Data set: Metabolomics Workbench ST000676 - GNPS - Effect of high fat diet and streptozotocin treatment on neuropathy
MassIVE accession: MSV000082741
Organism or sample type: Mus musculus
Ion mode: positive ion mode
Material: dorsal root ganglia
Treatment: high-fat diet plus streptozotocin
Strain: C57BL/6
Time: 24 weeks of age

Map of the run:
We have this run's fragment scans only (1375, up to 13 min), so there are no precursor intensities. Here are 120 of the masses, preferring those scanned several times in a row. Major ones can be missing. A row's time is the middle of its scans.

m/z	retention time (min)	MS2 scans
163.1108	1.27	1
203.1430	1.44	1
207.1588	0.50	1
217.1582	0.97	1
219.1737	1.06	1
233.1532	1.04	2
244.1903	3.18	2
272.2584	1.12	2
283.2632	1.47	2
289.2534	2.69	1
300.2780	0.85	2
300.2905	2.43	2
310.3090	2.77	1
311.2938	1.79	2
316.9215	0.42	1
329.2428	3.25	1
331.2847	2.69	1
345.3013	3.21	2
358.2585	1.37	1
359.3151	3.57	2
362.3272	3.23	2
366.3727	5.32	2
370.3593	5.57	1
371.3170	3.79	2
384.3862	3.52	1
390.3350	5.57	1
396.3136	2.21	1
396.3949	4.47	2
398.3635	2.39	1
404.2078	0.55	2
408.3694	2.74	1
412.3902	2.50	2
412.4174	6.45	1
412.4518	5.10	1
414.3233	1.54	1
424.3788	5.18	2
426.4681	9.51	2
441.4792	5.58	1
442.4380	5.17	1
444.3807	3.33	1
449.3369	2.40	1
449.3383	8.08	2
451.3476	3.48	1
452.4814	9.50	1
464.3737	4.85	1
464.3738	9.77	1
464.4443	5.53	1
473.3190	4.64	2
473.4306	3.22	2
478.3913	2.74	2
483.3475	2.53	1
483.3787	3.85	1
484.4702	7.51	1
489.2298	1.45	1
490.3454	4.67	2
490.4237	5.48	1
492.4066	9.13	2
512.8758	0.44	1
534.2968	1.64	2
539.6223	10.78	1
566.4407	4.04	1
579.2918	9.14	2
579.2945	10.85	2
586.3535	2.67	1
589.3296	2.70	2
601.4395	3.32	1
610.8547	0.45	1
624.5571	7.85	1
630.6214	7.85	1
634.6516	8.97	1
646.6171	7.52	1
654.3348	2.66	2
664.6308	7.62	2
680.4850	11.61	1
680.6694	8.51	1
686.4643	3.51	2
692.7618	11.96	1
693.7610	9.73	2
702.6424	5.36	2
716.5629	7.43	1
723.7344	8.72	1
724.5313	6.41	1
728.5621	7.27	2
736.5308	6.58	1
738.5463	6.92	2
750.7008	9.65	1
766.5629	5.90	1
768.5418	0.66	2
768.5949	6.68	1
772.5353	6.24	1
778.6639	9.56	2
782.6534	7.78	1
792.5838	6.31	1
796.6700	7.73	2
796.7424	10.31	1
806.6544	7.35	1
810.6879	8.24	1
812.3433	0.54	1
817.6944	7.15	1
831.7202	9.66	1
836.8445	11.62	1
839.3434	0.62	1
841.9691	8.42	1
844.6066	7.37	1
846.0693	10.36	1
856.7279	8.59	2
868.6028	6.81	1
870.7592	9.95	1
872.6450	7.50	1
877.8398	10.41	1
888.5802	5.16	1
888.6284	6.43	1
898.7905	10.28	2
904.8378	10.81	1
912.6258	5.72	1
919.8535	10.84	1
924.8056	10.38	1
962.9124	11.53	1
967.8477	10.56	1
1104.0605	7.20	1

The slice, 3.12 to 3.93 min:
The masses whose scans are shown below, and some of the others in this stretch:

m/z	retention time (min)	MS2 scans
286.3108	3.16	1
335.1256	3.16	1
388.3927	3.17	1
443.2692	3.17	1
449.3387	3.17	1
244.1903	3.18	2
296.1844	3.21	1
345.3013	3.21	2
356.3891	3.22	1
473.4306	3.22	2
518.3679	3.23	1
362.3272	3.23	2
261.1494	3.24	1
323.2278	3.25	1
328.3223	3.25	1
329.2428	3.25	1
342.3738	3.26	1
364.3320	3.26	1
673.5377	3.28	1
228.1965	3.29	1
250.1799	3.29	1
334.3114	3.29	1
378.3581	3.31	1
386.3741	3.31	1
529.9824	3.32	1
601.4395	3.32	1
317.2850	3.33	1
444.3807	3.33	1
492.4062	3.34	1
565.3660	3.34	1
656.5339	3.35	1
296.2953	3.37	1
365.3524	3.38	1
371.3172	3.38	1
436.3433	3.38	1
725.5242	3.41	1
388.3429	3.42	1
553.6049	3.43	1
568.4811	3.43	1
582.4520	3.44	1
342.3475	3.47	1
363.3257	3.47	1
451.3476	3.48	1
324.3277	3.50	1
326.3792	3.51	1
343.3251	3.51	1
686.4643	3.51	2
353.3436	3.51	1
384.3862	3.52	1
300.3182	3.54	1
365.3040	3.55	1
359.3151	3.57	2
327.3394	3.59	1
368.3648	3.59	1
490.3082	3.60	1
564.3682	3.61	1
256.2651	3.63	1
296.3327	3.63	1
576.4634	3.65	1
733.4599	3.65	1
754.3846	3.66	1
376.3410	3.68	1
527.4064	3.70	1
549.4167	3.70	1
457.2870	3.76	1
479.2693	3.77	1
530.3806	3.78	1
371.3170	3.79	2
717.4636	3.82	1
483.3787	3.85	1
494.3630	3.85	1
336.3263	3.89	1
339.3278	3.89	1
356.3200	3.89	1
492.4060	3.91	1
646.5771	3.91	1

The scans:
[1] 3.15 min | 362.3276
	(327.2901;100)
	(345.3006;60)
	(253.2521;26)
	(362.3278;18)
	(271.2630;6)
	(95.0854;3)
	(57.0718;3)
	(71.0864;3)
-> Probably MG 17:0, C20H40O4, as [M+NH4]+. Confidence 0.83.
Annotated peaks:
- 253.2521 C17H33O+
- 271.2630 C17H35O2+
- 327.2901 C20H39O3+
- 345.3006 C20H41O4+
- 362.3278 C20H44NO4+ (precursor)

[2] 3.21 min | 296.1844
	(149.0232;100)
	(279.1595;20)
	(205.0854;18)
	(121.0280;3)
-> [M+NH4]+ of C16H22O4; a weak lead is Dibutyl phthalate, CCCCOC(=O)c1ccccc1C(=O)OCCCC or something close to it. Confidence 0.53. Likely class: Benzene and substituted derivatives.
Annotated peaks:
- 149.0232 C8H5O3+
- 279.1595 C16H23O4+

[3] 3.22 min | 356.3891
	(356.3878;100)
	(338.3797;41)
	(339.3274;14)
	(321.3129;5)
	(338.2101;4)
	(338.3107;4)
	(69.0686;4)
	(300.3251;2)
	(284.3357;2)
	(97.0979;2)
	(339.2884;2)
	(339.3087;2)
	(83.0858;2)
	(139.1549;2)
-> Tentative composition C23H50NO+. This scan alone may not settle the call. Confidence 0.81.
Annotated peaks:
- 83.0858 C6H11+
- 300.3251 C19H42NO+
- 338.3797 C23H48N+
- 356.3878 C23H50NO+ (precursor)
Possible structures for C23H49NO [M+H]+ (probability):
- 18-(pentylamino)octadecan-7-ol, CCCCCCC(O)CCCCCCCCCCCNCCCCC (0.28)
- 1-(dodecylamino)undecan-2-ol, CCCCCCCCCCCCNCC(O)CCCCCCCCC (0.05)
- 1-(10-methylundecylamino)undecan-2-ol, CCCCCCCCCC(O)CNCCCCCCCCCC(C)C (0.04)
- something else (0.63)

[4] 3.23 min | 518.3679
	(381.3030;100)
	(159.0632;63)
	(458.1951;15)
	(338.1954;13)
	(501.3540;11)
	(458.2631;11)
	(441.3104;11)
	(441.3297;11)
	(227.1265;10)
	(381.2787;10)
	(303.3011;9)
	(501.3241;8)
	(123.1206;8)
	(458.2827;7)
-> Composition C27H52NO8+; not identified further. This scan alone may not settle the call. Confidence 0.96.
Annotated peaks:
- 227.1265 C12H19O4+
- 441.3104 C24H43NO6+•

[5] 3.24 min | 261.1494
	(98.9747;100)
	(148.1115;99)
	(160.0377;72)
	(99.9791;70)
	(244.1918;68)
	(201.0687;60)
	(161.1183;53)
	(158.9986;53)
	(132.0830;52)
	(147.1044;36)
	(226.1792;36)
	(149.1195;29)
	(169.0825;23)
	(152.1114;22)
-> No formula scored well. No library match.

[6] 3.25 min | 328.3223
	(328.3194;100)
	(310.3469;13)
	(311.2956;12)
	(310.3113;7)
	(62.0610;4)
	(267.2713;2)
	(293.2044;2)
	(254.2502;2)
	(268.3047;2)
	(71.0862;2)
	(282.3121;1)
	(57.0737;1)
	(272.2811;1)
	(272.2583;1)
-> Composition C20H42NO2+; not identified further.

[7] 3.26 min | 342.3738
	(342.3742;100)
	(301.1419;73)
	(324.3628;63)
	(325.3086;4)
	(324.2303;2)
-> Tentative composition C22H48NO+.

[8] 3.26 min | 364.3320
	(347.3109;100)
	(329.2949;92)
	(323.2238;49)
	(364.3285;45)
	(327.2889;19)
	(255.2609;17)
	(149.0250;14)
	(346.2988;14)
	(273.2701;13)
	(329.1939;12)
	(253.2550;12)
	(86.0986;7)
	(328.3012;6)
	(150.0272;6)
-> Tentative composition C22H42N3O+. This ion alone may not settle the call.

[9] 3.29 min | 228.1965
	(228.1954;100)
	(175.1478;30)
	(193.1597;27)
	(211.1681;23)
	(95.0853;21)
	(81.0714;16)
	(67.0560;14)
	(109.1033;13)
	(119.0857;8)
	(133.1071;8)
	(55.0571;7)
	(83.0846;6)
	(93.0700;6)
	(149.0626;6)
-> Precursor loses NH3 to 211.1681. Ranked ion formulas (unconfirmed): C13H26NO2+ 0.79. Top candidate: [M+H]+ of C13H25NO2. Assuming C13H26NO2+: fragment formulas: 211.1681 C13H23O2+, 193.1597 C13H21O+, 175.1478 C13H19+, 119.0857 C9H11+, 95.0853 C7H11+, 93.0700 C7H9+, 83.0846 C6H11+. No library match.

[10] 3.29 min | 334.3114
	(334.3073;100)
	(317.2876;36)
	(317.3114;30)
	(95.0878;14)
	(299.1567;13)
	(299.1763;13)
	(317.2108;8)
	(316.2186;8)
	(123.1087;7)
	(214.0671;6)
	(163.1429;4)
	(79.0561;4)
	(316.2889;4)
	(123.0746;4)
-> No formula scored well. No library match.

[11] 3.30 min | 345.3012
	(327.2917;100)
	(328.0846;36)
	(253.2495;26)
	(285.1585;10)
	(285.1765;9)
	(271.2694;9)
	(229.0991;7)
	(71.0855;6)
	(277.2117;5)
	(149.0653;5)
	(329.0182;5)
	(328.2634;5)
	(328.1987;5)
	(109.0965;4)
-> Elutes with scan 1, and together they fit one molecule, C20H40O4, as [M+NH4]+ there and [M+H]+ here. A weak lead: MG 17:0, C20H40O4, [M+H]+. Confidence 0.51.
Annotated peaks:
- 71.0855 C5H11+
- 327.2917 C20H39O3+

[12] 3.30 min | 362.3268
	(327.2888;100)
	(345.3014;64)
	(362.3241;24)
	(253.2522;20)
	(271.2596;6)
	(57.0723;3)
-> Probably MG 17:0, C20H40O4, as [M+NH4]+. Confidence 0.83.
Annotated peaks:
- 253.2522 C17H33O+
- 327.2888 C20H39O3+
- 345.3014 C20H41O4+
- 362.3241 C20H44NO4+ (precursor)

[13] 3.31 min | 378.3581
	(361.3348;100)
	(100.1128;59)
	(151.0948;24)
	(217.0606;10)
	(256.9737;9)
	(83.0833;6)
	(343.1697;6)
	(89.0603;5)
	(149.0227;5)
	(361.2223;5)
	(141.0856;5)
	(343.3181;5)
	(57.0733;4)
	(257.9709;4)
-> Low-mass fragments fit 100.1128 C6H14N+, 89.0603 C4H9O2+. No formula scored well. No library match.

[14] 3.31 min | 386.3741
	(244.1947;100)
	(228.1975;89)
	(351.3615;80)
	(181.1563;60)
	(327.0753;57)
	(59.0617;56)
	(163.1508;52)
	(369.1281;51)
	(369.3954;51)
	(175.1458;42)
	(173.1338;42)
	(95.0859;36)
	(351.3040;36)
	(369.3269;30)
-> Low-mass fragments fit 173.1338 C13H17+, 95.0859 C7H11+. No formula scored well. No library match.

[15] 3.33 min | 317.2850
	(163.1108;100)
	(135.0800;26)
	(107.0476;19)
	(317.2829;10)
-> Tentative composition C20H38NaO+. This ion alone may not settle the call.

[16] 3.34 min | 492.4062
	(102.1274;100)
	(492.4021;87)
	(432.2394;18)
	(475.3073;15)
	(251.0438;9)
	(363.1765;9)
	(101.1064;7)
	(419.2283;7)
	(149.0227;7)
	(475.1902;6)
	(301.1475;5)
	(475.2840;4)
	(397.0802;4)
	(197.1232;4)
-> Tentative composition C30H54NO4+. This scan alone may not settle the call. Confidence 0.80.
Annotated peaks:
- 149.0227 C8H5O3+
- 492.4021 C30H54NO4+ (precursor)

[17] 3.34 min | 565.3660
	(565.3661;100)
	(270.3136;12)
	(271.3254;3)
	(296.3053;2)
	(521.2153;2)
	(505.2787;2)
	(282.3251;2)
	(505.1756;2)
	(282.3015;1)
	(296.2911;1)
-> Ion C29H54N2NaO5S+, likely [M+Na]+ of C29H54N2O5S; structure open. This ion alone may not settle the call. Confidence 0.89.
Annotated peaks:
- 270.3136 C18H40N+
- 565.3661 C29H54N2NaO5S+ (precursor)

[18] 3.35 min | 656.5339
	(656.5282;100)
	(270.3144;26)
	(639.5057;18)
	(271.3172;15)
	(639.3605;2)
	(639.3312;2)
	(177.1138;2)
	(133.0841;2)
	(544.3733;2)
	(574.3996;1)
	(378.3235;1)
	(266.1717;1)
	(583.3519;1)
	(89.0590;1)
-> Tentative composition C34H74NO10+. Confidence 0.79.
Annotated peaks:
- 270.3144 C18H40N+
- 378.3235 C20H44NO5+
- 639.5057 C34H71O10+
- 656.5282 C34H74NO10+ (precursor)

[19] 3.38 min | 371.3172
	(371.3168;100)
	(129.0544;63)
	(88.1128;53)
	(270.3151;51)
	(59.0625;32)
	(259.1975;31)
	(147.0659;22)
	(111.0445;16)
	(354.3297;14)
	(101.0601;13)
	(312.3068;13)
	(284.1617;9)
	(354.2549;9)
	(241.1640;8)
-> Ion C22H43O4+, likely [M+H]+ of C22H42O4; structure open.

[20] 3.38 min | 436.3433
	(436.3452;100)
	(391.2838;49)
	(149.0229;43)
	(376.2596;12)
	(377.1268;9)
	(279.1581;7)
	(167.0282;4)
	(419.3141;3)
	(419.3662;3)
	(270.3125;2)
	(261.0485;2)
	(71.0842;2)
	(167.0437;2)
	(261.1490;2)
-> Ion C26H46NO4+, likely [M+NH4]+ of C26H42O4; structure open. Confidence 0.88. Likely class: Benzene and substituted derivatives. This scan alone may not settle the call.
Annotated peaks:
- 149.0229 C8H5O3+
- 279.1581 C16H23O4+
- 376.2596 C23H36O4+•
- 391.2838 C24H39O4+
- 419.3141 C26H43O4+
- 436.3452 C26H46NO4+ (precursor)

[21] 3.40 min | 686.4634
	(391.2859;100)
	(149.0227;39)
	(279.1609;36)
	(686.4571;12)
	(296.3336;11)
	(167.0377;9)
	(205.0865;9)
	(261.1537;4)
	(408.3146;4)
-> Tentative composition C40H64NO8+. This ion alone may not settle the call. Confidence 0.54.
Annotated peaks:
- 149.0227 C8H5O3+
- 205.0865 C12H13O3+
- 279.1609 C16H23O4+
- 391.2859 C24H39O4+
- 686.4571 C40H64NO8+ (precursor)

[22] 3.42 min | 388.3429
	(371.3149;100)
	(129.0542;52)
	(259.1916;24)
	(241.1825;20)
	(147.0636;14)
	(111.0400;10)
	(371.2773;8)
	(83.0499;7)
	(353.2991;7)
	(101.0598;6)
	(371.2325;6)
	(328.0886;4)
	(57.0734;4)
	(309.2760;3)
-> Elutes with scan 19, and the two masses fit one molecule, C22H42O4, as [M+H]+ there and [M+NH4]+ here. That would make the ion C22H46NO4+.
Annotated peaks:
- 83.0499 C5H7O+
- 101.0598 C5H9O2+
- 129.0542 C6H9O3+
- 259.1916 C14H27O4+
- 371.3149 C22H43O4+

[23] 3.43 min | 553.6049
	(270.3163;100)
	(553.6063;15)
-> Ranked ion formulas (unconfirmed): C36H77N2O+ 0.28. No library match.

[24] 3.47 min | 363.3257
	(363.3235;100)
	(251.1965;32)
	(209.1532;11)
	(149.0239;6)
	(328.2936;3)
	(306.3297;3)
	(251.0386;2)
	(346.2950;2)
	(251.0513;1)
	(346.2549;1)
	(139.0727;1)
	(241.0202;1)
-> Tentative composition C22H44NaO2+. This ion alone may not settle the call. Confidence 0.60.
Annotated peaks:
- 251.1965 C14H28NaO2+
- 363.3235 C22H44NaO2+ (precursor)

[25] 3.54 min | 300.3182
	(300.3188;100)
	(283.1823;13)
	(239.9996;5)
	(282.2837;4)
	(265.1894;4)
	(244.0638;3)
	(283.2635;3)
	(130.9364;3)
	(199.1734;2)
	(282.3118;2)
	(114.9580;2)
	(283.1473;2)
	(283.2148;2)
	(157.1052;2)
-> No formula scored well. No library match.

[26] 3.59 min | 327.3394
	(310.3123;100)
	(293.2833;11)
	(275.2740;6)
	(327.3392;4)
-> Ion C20H43N2O+, likely [M+H]+ of C20H42N2O; structure open. Confidence 0.91.
Annotated peaks:
- 310.3123 C20H40NO+
- 327.3392 C20H43N2O+ (precursor)
Possible structures for C20H42N2O [M+H]+ (probability):
- NCCCCCCCCCCCCCCCCCCCC(N)=O (in silico) (0.15)
- N-(2-aminoethyl)octadecanamide, CCCCCCCCCCCCCCCCCC(=O)NCCN (0.06)
- something else (0.79)

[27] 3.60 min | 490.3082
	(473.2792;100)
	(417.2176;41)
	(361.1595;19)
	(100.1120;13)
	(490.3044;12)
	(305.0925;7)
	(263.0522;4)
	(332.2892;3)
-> Tentative composition C28H45NO4P+. Confidence 0.61.
Annotated peaks:
- 305.0925 C16H18O4P+
- 417.2176 C24H34O4P+
- 473.2792 C28H42O4P+
- 490.3044 C28H45NO4P+ (precursor)
Possible structures for C28H41O4P [M+NH4]+ (probability):
- CC(C)(C)c1cc2c(c(C(C)(C)C)c1)OP(=O)(O)Oc1c-2cc(C(C)(C)C)cc1C(C)(C)C (0.41)
- something else (0.59)

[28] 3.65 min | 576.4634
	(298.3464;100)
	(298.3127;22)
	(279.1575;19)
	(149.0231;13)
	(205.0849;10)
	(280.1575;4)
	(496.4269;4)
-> Ranked ion formulas (unconfirmed): C35H62NO5+ 0.65. Assuming C35H62NO5+: assigned ions: 298.3464 C20H44N+, 298.3127 C19H40NO+, 279.1575 C16H23O4+, 205.0849 C12H13O3+, 149.0231 C8H5O3+. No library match.

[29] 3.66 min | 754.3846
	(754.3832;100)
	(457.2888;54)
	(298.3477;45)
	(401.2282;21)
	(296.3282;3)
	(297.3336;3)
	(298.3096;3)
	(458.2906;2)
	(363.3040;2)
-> Ranked ion formulas (unconfirmed): C41H56NO12+ 0.11. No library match.

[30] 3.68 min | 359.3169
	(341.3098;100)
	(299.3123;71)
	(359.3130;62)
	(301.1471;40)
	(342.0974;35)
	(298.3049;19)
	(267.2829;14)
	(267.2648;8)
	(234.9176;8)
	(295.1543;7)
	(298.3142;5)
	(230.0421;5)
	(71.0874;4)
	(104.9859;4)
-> Composition C21H43O4+; not identified further. This scan alone may not settle the call.

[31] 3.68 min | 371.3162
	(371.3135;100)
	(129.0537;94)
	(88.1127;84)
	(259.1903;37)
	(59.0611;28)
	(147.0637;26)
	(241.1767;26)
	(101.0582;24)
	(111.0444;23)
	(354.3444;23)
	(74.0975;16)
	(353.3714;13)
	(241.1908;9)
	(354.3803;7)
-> Ion C22H43O4+, likely [M+H]+ of C22H42O4; structure open.

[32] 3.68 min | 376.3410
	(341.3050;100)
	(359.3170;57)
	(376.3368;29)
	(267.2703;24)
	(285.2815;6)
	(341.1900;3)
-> Ranked ion formulas (unconfirmed): C21H46NO4+ 0.68. Top candidate: [M+NH4]+ of C21H42O4. Assuming C21H46NO4+: assigned product ions: 359.3170 C21H43O4+, 341.3050 C21H41O3+, 267.2703 C18H35O+. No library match.

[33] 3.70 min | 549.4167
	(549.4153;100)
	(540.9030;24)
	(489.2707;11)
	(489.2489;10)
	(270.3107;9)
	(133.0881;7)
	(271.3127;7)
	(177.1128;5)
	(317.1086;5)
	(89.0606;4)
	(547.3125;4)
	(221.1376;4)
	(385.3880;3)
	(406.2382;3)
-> Low-mass fragments fit 89.0606 C4H9O2+. Possible markers: 89.0606 (polyethylene glycol unit). No formula scored well. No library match.

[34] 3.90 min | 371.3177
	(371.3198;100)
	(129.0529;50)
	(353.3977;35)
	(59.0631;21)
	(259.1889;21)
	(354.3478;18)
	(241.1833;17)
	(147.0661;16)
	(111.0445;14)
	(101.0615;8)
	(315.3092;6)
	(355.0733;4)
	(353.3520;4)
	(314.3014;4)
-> No formula scored well. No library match.

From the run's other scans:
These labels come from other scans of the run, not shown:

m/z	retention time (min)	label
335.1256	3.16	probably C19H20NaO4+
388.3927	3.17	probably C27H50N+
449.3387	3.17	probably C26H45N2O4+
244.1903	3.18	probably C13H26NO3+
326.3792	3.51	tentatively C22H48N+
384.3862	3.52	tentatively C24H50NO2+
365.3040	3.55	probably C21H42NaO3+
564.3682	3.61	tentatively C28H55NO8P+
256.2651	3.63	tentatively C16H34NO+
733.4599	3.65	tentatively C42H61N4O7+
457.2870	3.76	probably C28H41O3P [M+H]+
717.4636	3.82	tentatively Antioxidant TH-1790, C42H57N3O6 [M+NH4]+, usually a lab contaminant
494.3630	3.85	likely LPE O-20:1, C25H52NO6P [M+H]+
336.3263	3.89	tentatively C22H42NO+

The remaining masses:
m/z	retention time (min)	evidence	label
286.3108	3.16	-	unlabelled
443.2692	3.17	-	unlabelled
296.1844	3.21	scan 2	tentatively Dibutyl phthalate or an isomer, C16H22O4 [M+NH4]+, usually a lab contaminant
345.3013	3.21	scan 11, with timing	probably [M+H]+ of the molecule that gives 362.3272 (likely MG 17:0)
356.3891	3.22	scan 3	tentatively C23H50NO+
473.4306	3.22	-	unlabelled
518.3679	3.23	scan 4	probably C27H52NO8+
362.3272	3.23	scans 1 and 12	likely MG 17:0, C20H40O4 [M+NH4]+
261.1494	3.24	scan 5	unlabelled
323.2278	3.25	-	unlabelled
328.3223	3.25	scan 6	probably C20H42NO2+
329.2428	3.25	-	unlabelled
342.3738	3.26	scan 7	tentatively C22H48NO+
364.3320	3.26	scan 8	tentatively C22H42N3O+
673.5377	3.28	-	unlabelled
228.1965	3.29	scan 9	unlabelled
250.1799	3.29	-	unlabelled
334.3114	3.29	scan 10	unlabelled
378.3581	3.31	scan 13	unlabelled
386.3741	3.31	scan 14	unlabelled
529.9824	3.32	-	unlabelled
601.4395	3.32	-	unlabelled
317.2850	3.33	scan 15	tentatively C20H38NaO+
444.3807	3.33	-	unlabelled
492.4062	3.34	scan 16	tentatively C30H54NO4+
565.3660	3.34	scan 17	probably C29H54N2O5S [M+Na]+
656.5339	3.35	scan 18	tentatively C34H74NO10+
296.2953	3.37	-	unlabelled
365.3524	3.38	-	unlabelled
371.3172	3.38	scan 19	probably C22H42O4 [M+H]+
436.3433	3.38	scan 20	probably C26H42O4 [M+NH4]+
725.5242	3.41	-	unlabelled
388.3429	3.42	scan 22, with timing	probably [M+NH4]+ of the molecule that gives 371.3172 (C22H42O4)
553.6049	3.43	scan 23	unlabelled
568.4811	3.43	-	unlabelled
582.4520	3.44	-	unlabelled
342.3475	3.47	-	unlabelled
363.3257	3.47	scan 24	tentatively C22H44NaO2+
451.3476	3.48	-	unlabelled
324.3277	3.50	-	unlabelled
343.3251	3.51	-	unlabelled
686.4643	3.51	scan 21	tentatively C40H64NO8+
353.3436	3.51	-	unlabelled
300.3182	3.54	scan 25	unlabelled
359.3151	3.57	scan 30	probably C21H43O4+
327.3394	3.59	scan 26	probably C20H42N2O [M+H]+
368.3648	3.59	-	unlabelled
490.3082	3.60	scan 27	tentatively C28H45NO4P+
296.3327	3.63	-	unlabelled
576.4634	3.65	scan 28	unlabelled
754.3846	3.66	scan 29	unlabelled
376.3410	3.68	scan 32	unlabelled
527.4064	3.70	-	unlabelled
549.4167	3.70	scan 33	unlabelled
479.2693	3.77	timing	probably [M+Na]+ of the molecule that gives 457.2870 (C28H41O3P)
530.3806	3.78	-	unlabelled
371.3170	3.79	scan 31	probably C22H42O4 [M+H]+
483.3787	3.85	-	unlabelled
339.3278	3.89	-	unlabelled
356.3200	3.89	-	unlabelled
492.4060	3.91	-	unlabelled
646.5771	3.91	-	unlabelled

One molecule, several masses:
- At 3.23 min, 2 masses probably come from one molecule, likely MG 17:0 (C20H40O4): 362.3272 [M+NH4]+ and 345.3013 [M+H]+.
- At 3.38 min, 2 masses probably come from one molecule, C22H42O4: 371.3172 [M+H]+ and 388.3429 [M+NH4]+.
- At 3.76 min, 2 masses probably come from one molecule, C28H41O3P: 457.2870 [M+H]+ and 479.2693 [M+Na]+.